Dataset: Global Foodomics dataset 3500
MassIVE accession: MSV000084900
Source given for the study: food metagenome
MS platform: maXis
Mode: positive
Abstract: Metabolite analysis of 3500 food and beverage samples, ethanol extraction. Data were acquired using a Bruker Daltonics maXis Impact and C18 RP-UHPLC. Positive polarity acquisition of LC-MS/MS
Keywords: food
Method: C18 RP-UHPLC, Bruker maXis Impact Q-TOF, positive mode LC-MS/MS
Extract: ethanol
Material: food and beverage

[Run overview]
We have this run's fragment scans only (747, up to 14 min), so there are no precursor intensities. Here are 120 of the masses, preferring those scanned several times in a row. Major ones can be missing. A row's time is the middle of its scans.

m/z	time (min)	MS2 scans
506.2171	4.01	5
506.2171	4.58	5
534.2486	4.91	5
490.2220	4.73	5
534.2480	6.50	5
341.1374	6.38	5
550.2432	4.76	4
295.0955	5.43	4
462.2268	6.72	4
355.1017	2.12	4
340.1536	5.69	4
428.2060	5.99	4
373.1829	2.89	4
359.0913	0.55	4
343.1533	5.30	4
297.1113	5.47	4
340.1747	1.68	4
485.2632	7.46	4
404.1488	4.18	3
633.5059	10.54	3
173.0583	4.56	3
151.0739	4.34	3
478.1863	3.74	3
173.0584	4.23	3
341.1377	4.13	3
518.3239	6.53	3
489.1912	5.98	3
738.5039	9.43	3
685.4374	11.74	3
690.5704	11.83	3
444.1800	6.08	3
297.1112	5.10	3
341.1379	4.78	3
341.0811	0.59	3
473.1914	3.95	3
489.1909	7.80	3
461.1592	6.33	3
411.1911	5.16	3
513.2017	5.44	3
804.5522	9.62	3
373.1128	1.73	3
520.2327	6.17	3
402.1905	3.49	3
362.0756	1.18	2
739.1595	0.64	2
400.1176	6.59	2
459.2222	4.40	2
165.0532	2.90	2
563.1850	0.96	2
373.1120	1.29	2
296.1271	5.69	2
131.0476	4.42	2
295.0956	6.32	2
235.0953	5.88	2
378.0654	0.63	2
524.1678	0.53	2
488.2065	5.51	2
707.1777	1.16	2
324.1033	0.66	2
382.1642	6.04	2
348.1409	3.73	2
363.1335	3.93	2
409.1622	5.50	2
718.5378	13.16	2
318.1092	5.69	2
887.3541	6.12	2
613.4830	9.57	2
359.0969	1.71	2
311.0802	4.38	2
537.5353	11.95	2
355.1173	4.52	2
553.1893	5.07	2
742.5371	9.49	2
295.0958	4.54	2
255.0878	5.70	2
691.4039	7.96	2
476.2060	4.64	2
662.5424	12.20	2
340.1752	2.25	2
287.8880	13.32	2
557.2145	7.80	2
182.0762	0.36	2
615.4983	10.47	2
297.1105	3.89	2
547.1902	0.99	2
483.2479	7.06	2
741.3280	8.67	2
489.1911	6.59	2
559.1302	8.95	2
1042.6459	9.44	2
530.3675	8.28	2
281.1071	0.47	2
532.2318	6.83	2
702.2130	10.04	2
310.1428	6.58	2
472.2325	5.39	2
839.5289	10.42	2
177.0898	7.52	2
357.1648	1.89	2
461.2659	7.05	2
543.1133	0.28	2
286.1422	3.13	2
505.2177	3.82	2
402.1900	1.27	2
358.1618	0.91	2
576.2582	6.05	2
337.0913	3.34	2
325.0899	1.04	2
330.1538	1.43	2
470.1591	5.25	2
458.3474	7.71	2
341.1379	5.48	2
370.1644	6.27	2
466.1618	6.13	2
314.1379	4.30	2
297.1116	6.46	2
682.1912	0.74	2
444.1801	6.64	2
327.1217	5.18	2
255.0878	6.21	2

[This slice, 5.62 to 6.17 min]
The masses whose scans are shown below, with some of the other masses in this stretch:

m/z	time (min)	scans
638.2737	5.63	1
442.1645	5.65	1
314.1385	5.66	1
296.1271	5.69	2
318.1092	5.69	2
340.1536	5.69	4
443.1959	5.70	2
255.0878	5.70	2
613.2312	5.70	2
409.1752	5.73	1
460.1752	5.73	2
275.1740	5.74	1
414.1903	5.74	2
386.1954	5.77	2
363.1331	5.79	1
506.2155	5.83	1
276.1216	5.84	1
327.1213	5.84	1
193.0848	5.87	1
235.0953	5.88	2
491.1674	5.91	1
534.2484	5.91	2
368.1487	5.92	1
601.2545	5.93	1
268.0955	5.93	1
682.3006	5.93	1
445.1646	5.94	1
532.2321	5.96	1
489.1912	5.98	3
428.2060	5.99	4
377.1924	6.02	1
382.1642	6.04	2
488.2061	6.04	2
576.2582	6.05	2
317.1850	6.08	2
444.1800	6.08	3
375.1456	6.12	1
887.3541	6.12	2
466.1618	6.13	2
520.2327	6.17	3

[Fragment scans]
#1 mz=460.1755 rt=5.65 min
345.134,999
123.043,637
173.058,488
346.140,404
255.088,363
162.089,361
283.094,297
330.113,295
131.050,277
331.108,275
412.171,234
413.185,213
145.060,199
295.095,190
Precursor loses CH4S to 412.171. Candidate ion formulas, none certain: C19H30N3O8S+, score 0.32. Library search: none.

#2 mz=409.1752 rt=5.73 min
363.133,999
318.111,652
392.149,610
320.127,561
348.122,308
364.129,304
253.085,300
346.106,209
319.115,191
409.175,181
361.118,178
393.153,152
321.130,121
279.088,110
The ion is C23H25N2O5+.
Peaks:
m/z 409.175 precursor
m/z 392.149 C23H22NO5+ (loss of NH3)
m/z 363.133 C21H19N2O4+ (loss of C2H6O)
m/z 361.118 C21H17N2O4+
m/z 348.122 C21H18NO4+ (loss of C2H7NO)
m/z 346.106 C21H16NO4+
m/z 320.127 C20H18NO3+ (loss of C3H7NO2)
m/z 318.111 C20H16NO3+ (loss of C3H9NO2)
m/z 279.088 C20H11N2+
m/z 253.085 C16H13O3+

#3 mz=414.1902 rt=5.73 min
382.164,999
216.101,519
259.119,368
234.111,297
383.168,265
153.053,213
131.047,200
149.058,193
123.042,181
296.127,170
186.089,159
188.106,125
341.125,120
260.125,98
Likely formula C23H27NO6 ([M+H]+, ion C23H28NO6+).
Peaks:
m/z 382.164 C22H24NO5+ (loss of CH4O)
m/z 296.127 C18H18NO3+
m/z 234.111 C13H16NO3+
m/z 216.101 C13H14NO2+
m/z 188.106 C12H14NO+
m/z 186.089 C12H12NO+
m/z 153.053 C8H9O3+
m/z 149.058 C9H9O2+

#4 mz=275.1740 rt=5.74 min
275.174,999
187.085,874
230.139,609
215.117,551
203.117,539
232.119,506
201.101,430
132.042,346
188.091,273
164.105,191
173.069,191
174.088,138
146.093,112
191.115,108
Formula C16H22N2O2 ([M+H]+), rings plus double bonds: 7. No structure assigned.
Peaks:
m/z 275.174 precursor
m/z 215.117 C13H15N2O+ (loss of C3H8O)
m/z 203.117 C12H15N2O+ (loss of C4H8O)
m/z 201.101 C12H13N2O+ (loss of C4H10O)
m/z 191.115 C11H15N2O+ (loss of C5H8O)
m/z 187.085 C11H11N2O+ (loss of C5H12O)
m/z 174.088 C11H12NO+
m/z 173.069 C10H9N2O+
m/z 164.105 C10H14NO+
m/z 132.042 C8H6NO+

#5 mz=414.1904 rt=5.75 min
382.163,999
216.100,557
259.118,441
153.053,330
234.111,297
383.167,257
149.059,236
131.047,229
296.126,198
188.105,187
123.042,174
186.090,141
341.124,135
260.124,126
Likely formula C23H27NO6 ([M+H]+, ion C23H28NO6+).
Peaks:
m/z 382.163 C22H24NO5+ (loss of CH4O)
m/z 296.126 C18H18NO3+
m/z 234.111 C13H16NO3+
m/z 216.100 C13H14NO2+
m/z 188.105 C12H14NO+
m/z 186.090 C12H12NO+
m/z 153.053 C8H9O3+
m/z 149.059 C9H9O2+

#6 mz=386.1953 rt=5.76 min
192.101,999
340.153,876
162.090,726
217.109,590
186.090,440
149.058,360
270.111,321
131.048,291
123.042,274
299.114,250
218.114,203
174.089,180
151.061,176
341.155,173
The ion is C22H28NO5+.
Peaks:
m/z 340.153 C20H22NO4+ (loss of C2H6O)
m/z 270.111 C16H16NO3+
m/z 192.101 C11H14NO2+
m/z 186.090 C12H12NO+
m/z 174.089 C11H12NO+
m/z 162.090 C10H12NO+
m/z 149.058 C9H9O2+

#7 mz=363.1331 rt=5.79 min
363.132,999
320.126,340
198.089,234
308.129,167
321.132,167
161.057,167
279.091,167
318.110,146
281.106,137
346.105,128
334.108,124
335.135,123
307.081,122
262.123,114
Tentative composition C19H20N2NaO4+. This ion alone may not settle the call.
Peaks:
m/z 363.132 precursor
m/z 346.105 C19H17NNaO4+ (loss of NH3)
m/z 335.135 C18H20N2NaO3+ (loss of CO)
m/z 318.110 C18H17NNaO3+ (loss of CH3NO)
m/z 262.123 C18H16NO+

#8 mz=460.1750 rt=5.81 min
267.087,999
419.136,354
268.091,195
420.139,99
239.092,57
Candidate ion formulas, none certain: C27H26NO6+, score 0.11. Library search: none.

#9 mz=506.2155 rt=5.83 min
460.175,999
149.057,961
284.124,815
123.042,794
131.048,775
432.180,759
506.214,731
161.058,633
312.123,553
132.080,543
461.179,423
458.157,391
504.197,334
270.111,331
Likely calcium adduct ion: CaC17H39N4O9Na+.

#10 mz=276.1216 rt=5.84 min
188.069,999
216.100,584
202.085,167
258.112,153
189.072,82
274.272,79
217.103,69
Tentatively Dubinidine, COc1c2c(nc3ccccc13)OC(C(C)(O)CO)C2 (C15H17NO4, [M+H]+). Class: Quinolines and derivatives.
Ranked candidates for C15H17NO4 [M+H]+:
Dubinidine, COc1c2c(nc3ccccc13)OC(C(C)(O)CO)C2: 0.58
something else: 0.42
Peaks:
m/z 258.112 C15H16NO3+ (loss of H2O)
m/z 216.100 C13H14NO2+ (loss of C2H4O2)
m/z 202.085 C12H12NO2+ (loss of C3H6O2)
m/z 188.069 C11H10NO2+ (loss of C4H8O2)

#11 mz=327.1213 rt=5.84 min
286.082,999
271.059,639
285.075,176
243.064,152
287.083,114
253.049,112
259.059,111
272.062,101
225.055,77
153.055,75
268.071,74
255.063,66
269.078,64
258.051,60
Likely formula C19H18O5 ([M+H]+, ion C19H19O5+).
Peaks:
m/z 285.075 C16H13O5+ (loss of C3H6)
m/z 271.059 C15H11O5+ (loss of C4H8)
m/z 269.078 C16H13O4+ (loss of C3H6O)
m/z 259.059 C14H11O5+ (loss of C5H8)
m/z 255.063 C15H11O4+ (loss of C4H8O)
m/z 253.049 C15H9O4+ (loss of C4H10O)
m/z 243.064 C14H11O4+ (loss of C5H8O)
m/z 153.055 C8H9O3+

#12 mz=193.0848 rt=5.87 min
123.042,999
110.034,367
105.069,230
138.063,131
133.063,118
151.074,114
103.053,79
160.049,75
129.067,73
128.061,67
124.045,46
The ion is C11H13O3+.
Peaks:
m/z 151.074 C9H11O2+ (loss of C2H2O)
m/z 133.063 C9H9O+ (loss of C2H4O2)
m/z 129.067 C10H9+ (loss of CH2O2 + H2O)
m/z 105.069 C8H9+ (loss of C3H4O3)
m/z 103.053 C8H7+ (loss of C3H6O3)

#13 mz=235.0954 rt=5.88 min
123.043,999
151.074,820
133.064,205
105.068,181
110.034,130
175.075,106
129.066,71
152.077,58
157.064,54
Likely formula C13H14O4 ([M+H]+, ion C13H15O4+).
Ranked candidates for C13H14O4 [M+H]+:
[2-acetyloxy-4-[(E)-prop-1-enyl]phenyl] acetate, CC=Cc1ccc(OC(C)=O)c(OC(C)=O)c1: 0.16
(2-acetyloxy-3-prop-2-enylphenyl) acetate, C=CCc1cccc(OC(C)=O)c1OC(C)=O: 0.07
(4-acetyl-3-hydroxy-2-prop-2-enylphenyl) acetate, C=CCc1c(OC(C)=O)ccc(C(C)=O)c1O: 0.03
something else: 0.74
Peaks:
m/z 175.075 C11H11O2+ (loss of C2H4O2)
m/z 157.064 C11H9O+ (loss of C2H6O3)
m/z 151.074 C9H11O2+ (loss of C4H4O2)
m/z 133.064 C9H9O+
m/z 105.068 C8H9+

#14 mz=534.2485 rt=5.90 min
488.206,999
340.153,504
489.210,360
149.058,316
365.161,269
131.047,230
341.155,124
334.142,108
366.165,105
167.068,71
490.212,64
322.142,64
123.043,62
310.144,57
Tentative composition C31H36NO7+.
Peaks:
m/z 488.206 C29H30NO6+ (loss of C2H6O)
m/z 340.153 C20H22NO4+
m/z 334.142 C21H20NO3+
m/z 322.142 C20H20NO3+
m/z 310.144 C19H20NO3+
m/z 167.068 C9H11O3+
m/z 149.058 C9H9O2+

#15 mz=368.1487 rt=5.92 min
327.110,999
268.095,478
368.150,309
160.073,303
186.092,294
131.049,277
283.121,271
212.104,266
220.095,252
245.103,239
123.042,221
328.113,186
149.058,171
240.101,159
The ion is C21H22NO5+. This ion alone may not settle the call.
Peaks:
m/z 268.095 C16H14NO3+
m/z 240.101 C15H14NO2+
m/z 220.095 C12H14NO3+
m/z 212.104 C14H14NO+
m/z 160.073 C10H10NO+
m/z 149.058 C9H9O2+

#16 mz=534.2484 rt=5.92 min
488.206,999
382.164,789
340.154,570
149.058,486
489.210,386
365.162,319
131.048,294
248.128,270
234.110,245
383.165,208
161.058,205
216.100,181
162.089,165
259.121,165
Tentative composition C31H36NO7+.
Peaks:
m/z 488.206 C29H30NO6+ (loss of C2H6O)
m/z 382.164 C22H24NO5+
m/z 340.154 C20H22NO4+
m/z 248.128 C14H18NO3+
m/z 234.110 C13H16NO3+
m/z 216.100 C13H14NO2+
m/z 162.089 C10H12NO+
m/z 161.058 C10H9O2+
m/z 149.058 C9H9O2+

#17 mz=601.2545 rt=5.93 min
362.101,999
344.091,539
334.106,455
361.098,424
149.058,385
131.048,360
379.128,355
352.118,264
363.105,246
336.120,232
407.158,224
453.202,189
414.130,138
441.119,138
Likely formula C28H42Cl2N4O6 ([M+H]+, ion C28H43Cl2N4O6+).
Ranked candidates for C28H42Cl2N4O6 [M+H]+:
C=CCNC(=O)C(=O)C(CCC)NC(=O)C1C2C(CN1C(=O)C(NC(=O)OC(C)(C)C)C1CCCCC1)C2(Cl)Cl: 0.38
something else: 0.62
Peaks:
m/z 441.119 C22H27Cl2O5+
m/z 414.130 C19H26Cl2N3O3+
m/z 361.098 C11H23Cl2N4O5+
m/z 344.091 C15H20Cl2N3O2+

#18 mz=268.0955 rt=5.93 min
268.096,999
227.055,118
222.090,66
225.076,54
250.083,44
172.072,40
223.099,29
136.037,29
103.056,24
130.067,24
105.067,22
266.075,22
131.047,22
Precursor loses H2O to 250.083, CH2O2 to 222.090. Candidate ion formulas, none certain: C8H18N3O5S+, score 0.25. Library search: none.

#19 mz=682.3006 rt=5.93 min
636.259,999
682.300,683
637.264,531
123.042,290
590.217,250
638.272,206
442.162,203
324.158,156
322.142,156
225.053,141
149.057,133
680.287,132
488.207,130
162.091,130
Precursor loses C2H6O to 636.259. Candidate ion formulas, none certain: C28H48N3O16+, score 0.14; C40H44NO9+, score 0.09. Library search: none.

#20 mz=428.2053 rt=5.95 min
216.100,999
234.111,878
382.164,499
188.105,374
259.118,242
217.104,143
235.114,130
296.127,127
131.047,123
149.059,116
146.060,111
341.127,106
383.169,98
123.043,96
Likely formula C24H29NO6 ([M+H]+, ion C24H30NO6+).
Peaks:
m/z 382.164 C22H24NO5+ (loss of C2H6O)
m/z 296.127 C18H18NO3+
m/z 234.111 C13H16NO3+
m/z 216.100 C13H14NO2+
m/z 188.105 C12H14NO+
m/z 149.059 C9H9O2+

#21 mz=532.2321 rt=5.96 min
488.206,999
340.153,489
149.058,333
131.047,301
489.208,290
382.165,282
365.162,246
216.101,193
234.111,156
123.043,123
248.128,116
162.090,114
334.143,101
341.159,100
Candidate ion formulas, none certain: C31H34NO7+, score 0.13; C19H38N3O14+, score 0.09. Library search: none.

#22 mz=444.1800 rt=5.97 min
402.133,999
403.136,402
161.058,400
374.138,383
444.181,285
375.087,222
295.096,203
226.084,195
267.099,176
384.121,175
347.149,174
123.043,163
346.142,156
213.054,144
Precursor loses C3H6 to 402.133. Candidate ion formulas, none certain: C27H26NO5+, score 0.41. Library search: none.

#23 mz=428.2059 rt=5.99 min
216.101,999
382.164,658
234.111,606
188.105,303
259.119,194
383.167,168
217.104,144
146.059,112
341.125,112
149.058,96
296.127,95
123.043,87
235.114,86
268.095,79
Likely formula C24H29NO6 ([M+H]+, ion C24H30NO6+).
Peaks:
m/z 382.164 C22H24NO5+ (loss of C2H6O)
m/z 296.127 C18H18NO3+
m/z 268.095 C16H14NO3+
m/z 234.111 C13H16NO3+
m/z 216.101 C13H14NO2+
m/z 188.105 C12H14NO+
m/z 149.058 C9H9O2+
m/z 146.059 C9H8NO+

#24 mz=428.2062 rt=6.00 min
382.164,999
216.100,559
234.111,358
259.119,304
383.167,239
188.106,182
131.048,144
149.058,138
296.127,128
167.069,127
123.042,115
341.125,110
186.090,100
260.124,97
Likely formula C24H29NO6 ([M+H]+, ion C24H30NO6+).
Peaks:
m/z 382.164 C22H24NO5+ (loss of C2H6O)
m/z 296.127 C18H18NO3+
m/z 234.111 C13H16NO3+
m/z 216.100 C13H14NO2+
m/z 188.106 C12H14NO+
m/z 186.090 C12H12NO+
m/z 167.069 C9H11O3+
m/z 149.058 C9H9O2+

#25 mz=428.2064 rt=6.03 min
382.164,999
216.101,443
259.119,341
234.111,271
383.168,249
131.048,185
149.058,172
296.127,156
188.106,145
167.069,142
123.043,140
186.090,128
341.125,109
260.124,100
Likely formula C24H29NO6 ([M+H]+, ion C24H30NO6+).
Peaks:
m/z 382.164 C22H24NO5+ (loss of C2H6O)
m/z 296.127 C18H18NO3+
m/z 234.111 C13H16NO3+
m/z 216.101 C13H14NO2+
m/z 188.106 C12H14NO+
m/z 186.090 C12H12NO+
m/z 167.069 C9H11O3+
m/z 149.058 C9H9O2+

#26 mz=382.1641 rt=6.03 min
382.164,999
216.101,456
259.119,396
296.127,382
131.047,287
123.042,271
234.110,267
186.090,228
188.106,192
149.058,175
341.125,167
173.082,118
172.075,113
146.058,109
The ion is C22H24NO5+.
Peaks:
m/z 382.164 precursor
m/z 296.127 C18H18NO3+ (loss of C4H6O2)
m/z 234.110 C13H16NO3+
m/z 216.101 C13H14NO2+
m/z 188.106 C12H14NO+
m/z 186.090 C12H12NO+
m/z 172.075 C11H10NO+
m/z 149.058 C9H9O2+
m/z 146.058 C9H8NO+

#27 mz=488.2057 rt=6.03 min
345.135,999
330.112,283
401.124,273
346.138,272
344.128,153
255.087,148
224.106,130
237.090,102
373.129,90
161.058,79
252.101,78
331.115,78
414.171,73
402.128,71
Tentative composition C29H30NO6+.
Peaks:
m/z 344.128 C22H18NO3+
m/z 330.112 C21H16NO3+
m/z 252.101 C16H14NO2+
m/z 237.090 C16H13O2+
m/z 224.106 C15H14NO+
m/z 161.058 C10H9O2+

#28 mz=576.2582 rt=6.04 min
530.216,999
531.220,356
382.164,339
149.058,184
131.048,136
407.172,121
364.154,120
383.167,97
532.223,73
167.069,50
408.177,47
Precursor loses C2H6O to 530.216. Candidate ion formulas, none certain: C33H38NO8+, score 0.14. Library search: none.

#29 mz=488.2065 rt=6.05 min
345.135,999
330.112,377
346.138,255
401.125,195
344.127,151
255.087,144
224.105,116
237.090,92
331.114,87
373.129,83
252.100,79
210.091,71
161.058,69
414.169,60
Tentative composition C29H30NO6+.
Peaks:
m/z 414.169 C26H24NO4+ (loss of C3H6O2)
m/z 344.127 C22H18NO3+
m/z 330.112 C21H16NO3+
m/z 252.100 C16H14NO2+
m/z 237.090 C16H13O2+
m/z 224.105 C15H14NO+
m/z 210.091 C14H12NO+
m/z 161.058 C10H9O2+

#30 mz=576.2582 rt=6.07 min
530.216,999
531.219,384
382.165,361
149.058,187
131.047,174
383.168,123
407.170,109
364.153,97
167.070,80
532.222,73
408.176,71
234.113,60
Precursor loses C2H6O to 530.216. Candidate ion formulas, none certain: C33H38NO8+, score 0.10. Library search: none.

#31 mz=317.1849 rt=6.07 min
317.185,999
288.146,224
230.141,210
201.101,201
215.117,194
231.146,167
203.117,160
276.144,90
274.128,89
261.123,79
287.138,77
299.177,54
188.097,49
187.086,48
Likely formula C18H24N2O3 ([M+H]+, ion C18H25N2O3+).
Peaks:
m/z 317.185 precursor
m/z 287.138 C16H19N2O3+ (loss of C2H6)
m/z 261.123 C14H17N2O3+ (loss of C4H8)
m/z 231.146 C14H19N2O+ (loss of C4H6O2)
m/z 215.117 C13H15N2O+
m/z 203.117 C12H15N2O+
m/z 201.101 C12H13N2O+
m/z 187.086 C11H11N2O+

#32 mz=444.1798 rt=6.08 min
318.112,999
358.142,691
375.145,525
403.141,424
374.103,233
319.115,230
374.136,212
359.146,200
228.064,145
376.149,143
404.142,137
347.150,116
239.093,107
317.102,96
Candidate ion formulas, none certain: C27H26NO5+, score 0.28. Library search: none.

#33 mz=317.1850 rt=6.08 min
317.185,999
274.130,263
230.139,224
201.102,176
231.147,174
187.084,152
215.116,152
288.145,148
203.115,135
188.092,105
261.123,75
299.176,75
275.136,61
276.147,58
Likely formula C18H24N2O3 ([M+H]+, ion C18H25N2O3+).
Peaks:
m/z 317.185 precursor
m/z 261.123 C14H17N2O3+ (loss of C4H8)
m/z 231.147 C14H19N2O+ (loss of C4H6O2)
m/z 215.116 C13H15N2O+
m/z 203.115 C12H15N2O+
m/z 201.102 C12H13N2O+
m/z 187.084 C11H11N2O+

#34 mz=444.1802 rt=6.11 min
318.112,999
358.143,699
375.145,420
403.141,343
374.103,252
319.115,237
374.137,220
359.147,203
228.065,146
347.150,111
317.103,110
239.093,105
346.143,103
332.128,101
Candidate ion formulas, none certain: C24H30NO5S+, score 0.17. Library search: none.

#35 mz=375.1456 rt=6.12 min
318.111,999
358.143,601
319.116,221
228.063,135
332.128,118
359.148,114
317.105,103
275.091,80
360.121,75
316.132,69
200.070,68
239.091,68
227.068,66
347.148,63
Candidate ion formulas, none certain: C19H24N2O4P+, score 0.36; C18H23N4O3S+, score 0.30. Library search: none.

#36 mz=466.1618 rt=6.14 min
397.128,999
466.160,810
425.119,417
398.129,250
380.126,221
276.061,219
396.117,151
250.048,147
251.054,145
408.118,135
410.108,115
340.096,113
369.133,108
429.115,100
Candidate ion formulas, none certain: C29H24NO5+, score 0.20. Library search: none.

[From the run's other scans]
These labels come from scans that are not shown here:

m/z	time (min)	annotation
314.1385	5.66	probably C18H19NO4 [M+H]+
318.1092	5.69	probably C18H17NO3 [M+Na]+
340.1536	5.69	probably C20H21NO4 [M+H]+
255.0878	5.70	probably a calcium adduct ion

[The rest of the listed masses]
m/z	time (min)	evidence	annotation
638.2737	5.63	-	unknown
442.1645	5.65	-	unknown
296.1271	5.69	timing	probably [M+H-H2O]+ of the molecule that gives 314.1385 (C18H19NO4)
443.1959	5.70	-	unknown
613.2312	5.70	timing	probably [2M+Na]+ of the molecule that gives 318.1092 (C18H17NO3)
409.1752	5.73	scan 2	C23H25N2O5+
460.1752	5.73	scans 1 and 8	unknown
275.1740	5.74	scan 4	probably C16H22N2O2 [M+H]+
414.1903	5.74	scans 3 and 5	probably C23H27NO6 [M+H]+
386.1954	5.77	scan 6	C22H28NO5+
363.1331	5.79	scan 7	tentatively C19H20N2NaO4+
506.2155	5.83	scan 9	probably a calcium adduct ion
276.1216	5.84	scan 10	tentatively Dubinidine, C15H17NO4 [M+H]+
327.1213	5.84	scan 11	probably C19H18O5 [M+H]+
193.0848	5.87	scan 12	C11H13O3+
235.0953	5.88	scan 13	probably C13H14O4 [M+H]+
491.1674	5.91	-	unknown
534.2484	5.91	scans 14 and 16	tentatively C31H36NO7+
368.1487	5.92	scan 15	probably C21H22NO5+
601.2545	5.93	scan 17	probably C28H42Cl2N4O6 [M+H]+
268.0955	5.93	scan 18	unknown
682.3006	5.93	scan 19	unknown
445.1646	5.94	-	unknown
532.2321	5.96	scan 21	unknown
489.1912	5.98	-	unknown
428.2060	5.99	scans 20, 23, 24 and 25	probably C24H29NO6 [M+H]+
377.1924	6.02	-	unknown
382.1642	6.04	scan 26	C22H24NO5+
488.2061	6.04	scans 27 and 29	tentatively C29H30NO6+
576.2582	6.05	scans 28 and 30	unknown
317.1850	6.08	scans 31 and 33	probably C18H24N2O3 [M+H]+
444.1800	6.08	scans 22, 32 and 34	unknown
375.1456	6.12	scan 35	unknown
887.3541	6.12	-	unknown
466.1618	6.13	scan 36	unknown
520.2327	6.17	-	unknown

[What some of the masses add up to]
- At 5.66 min, 2 masses probably come from one molecule, C18H19NO4: 314.1385 [M+H]+ and 296.1271 [M+H-H2O]+.
- At 5.69 min, 2 masses probably come from one molecule, C18H17NO3: 318.1092 [M+Na]+ and 613.2312 [2M+Na]+.